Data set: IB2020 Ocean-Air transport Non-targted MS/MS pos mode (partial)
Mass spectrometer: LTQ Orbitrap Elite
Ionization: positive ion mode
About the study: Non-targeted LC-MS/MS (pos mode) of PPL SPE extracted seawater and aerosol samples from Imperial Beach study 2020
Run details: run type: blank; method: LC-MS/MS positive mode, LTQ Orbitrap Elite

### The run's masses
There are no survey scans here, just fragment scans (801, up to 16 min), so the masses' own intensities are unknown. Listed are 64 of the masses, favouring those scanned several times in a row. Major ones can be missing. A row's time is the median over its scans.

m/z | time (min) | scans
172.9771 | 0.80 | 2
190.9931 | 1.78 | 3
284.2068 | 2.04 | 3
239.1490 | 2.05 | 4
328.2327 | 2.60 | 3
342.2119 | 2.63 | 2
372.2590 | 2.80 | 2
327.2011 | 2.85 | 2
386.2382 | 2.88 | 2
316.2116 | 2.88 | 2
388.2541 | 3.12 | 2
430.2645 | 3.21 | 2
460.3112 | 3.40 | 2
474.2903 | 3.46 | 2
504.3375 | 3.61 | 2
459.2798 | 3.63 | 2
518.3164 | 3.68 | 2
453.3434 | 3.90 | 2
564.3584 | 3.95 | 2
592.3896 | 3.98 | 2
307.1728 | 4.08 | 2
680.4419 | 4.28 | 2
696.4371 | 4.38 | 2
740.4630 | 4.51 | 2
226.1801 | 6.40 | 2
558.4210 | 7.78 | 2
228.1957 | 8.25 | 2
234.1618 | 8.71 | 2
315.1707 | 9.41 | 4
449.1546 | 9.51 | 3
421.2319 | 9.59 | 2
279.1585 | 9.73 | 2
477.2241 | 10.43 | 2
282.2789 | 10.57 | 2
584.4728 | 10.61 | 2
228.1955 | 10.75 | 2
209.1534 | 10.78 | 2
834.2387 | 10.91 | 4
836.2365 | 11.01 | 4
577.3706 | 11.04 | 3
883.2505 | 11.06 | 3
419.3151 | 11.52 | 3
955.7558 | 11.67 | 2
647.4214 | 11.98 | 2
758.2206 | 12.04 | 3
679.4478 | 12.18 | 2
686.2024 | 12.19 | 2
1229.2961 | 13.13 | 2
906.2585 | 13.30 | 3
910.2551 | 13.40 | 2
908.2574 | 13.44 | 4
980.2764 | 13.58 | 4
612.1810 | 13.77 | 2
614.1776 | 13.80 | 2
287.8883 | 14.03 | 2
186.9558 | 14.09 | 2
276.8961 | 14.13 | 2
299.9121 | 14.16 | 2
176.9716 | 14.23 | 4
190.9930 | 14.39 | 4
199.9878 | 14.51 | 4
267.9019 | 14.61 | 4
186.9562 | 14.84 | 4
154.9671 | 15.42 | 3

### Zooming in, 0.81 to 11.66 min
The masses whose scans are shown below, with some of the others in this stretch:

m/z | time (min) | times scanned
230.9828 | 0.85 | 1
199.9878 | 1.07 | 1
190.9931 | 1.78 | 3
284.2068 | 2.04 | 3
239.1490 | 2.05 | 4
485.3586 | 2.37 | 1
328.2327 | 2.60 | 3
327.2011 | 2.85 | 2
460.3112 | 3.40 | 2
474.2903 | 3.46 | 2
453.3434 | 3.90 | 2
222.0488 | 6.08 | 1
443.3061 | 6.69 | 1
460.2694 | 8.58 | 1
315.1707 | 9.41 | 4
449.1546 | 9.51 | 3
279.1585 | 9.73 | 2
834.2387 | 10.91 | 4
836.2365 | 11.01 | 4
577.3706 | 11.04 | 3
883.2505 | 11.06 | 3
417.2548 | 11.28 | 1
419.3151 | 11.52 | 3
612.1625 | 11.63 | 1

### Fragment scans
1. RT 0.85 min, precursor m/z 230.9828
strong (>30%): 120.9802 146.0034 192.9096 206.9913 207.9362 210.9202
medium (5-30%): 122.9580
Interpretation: Likely inorganic or metal-containing ion. Estimated probability 0.65.

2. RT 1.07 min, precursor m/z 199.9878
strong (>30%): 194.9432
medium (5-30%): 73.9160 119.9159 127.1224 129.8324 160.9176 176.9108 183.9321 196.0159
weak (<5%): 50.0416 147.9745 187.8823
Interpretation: Likely inorganic or metal-containing ion. Estimated probability 0.80.

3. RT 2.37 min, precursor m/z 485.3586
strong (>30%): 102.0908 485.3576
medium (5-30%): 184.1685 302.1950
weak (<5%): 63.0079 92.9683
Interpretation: Tentative composition C26H49N2O6+. Estimated probability 0.88.
Peak formulas, by exact mass:
  63.0079 CH3O3+
  102.0908 C5H12NO+
  184.1685 C11H22NO+
  302.1950 C15H28NO5+
  485.3576 C26H49N2O6+ precursor
Possible structures for C26H48N2O6 [M+H]+ (probability):
  CC1(C)CC(OC(=O)CCC(=O)OC2CC(C)(C)N(CCO)C(C)(C)C2)CC(C)(C)N1CCO: 0.35
  CC(O)N1C(C)(C)CC(OC(=O)CCC(=O)OC2CC(C)(C)N(C(C)O)C(C)(C)C2)CC1(C)C: 0.14
  CCON1C(C)(C)CC(OC(=O)CCC(=O)OC2CC(C)(C)N(OCC)C(C)(C)C2)CC1(C)C: 0.13
  CC1(C)CC(C(CC(=O)O)(C(=O)O)C2CC(C)(C)N(CCO)C(C)(C)C2)CC(C)(C)N1CCO: 0.07
  something else: 0.31

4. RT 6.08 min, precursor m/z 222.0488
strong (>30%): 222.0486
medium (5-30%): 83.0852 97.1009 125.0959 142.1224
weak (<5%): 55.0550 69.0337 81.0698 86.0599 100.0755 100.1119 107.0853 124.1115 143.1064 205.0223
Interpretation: [M+H]+ of C8H16BrNO; best candidate, uncertain: 8-bromooctanamide, NC(=O)CCCCCCCBr. Estimated probability 0.50. Likely class: Fatty Acyls.
Peak formulas, by exact mass:
  55.0550 C4H7+
  69.0337 C4H5O+
  83.0852 C6H11+
  86.0599 C4H8NO+
  97.1009 C7H13+
  100.0755 C5H10NO+
  100.1119 C6H14N+
  107.0853 C8H11+
  124.1115 C8H14N+
  142.1224 C8H16NO+ (loss of HBr)
  222.0486 C8H17BrNO+ precursor
Possible structures for C8H16BrNO [M+H]+ (probability):
  8-bromooctanamide, NC(=O)CCCCCCCBr: 0.50
  something else: 0.50

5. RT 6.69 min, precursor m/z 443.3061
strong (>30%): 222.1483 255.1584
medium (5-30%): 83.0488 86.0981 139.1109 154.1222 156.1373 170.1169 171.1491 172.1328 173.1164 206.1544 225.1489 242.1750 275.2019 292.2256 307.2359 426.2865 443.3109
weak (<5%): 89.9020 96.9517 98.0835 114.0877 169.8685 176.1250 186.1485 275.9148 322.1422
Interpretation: Formula: undetermined. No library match.

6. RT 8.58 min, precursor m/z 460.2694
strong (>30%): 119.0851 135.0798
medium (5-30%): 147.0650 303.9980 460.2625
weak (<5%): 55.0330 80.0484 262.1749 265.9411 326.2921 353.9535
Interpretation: Candidate ion formulas, none certain: C26H38NO6+, score 0.54. If C26H38NO6+: assigned ions: 147.0650 C6H11O4+, 135.0798 C9H11O+, 119.0851 C9H11+. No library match.

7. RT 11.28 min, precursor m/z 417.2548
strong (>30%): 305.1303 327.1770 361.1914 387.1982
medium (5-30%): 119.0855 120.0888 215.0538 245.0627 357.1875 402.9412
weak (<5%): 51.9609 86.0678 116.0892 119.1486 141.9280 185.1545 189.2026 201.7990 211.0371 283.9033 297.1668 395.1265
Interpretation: Ion formula C25H38O3P+; adduct and structure open. A better scan would help confirm this.

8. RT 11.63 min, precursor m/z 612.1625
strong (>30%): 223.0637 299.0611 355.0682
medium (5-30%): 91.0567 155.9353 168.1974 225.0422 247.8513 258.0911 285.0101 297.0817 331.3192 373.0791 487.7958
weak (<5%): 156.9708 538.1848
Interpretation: Likely siloxane background ion. Estimated probability 0.95.

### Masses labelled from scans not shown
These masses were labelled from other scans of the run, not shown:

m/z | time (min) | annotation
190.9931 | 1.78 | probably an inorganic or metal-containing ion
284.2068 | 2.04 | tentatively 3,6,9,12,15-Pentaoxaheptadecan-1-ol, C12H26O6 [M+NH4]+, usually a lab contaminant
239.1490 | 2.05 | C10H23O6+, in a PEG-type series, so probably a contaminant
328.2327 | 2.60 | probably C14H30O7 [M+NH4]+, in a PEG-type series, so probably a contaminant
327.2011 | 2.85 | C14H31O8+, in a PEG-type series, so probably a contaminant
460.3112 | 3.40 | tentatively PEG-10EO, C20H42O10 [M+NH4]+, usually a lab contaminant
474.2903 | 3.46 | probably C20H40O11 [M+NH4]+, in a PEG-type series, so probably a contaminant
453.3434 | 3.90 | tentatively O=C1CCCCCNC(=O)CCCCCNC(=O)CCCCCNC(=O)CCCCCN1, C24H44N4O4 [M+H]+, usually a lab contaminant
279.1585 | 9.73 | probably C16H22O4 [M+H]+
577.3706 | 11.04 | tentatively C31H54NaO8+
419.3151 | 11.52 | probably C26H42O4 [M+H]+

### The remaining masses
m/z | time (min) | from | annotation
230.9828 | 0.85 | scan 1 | probably an inorganic or metal-containing ion
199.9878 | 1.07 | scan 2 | probably an inorganic or metal-containing ion
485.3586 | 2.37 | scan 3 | tentatively C26H49N2O6+
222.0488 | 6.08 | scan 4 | tentatively 8-bromooctanamide, C8H16BrNO [M+H]+
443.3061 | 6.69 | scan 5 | unknown
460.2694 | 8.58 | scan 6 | unknown
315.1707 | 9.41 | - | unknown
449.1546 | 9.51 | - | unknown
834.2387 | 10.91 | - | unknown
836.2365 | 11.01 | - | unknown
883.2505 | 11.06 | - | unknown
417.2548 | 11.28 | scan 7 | probably C25H38O3P+
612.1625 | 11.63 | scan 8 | probably a siloxane background ion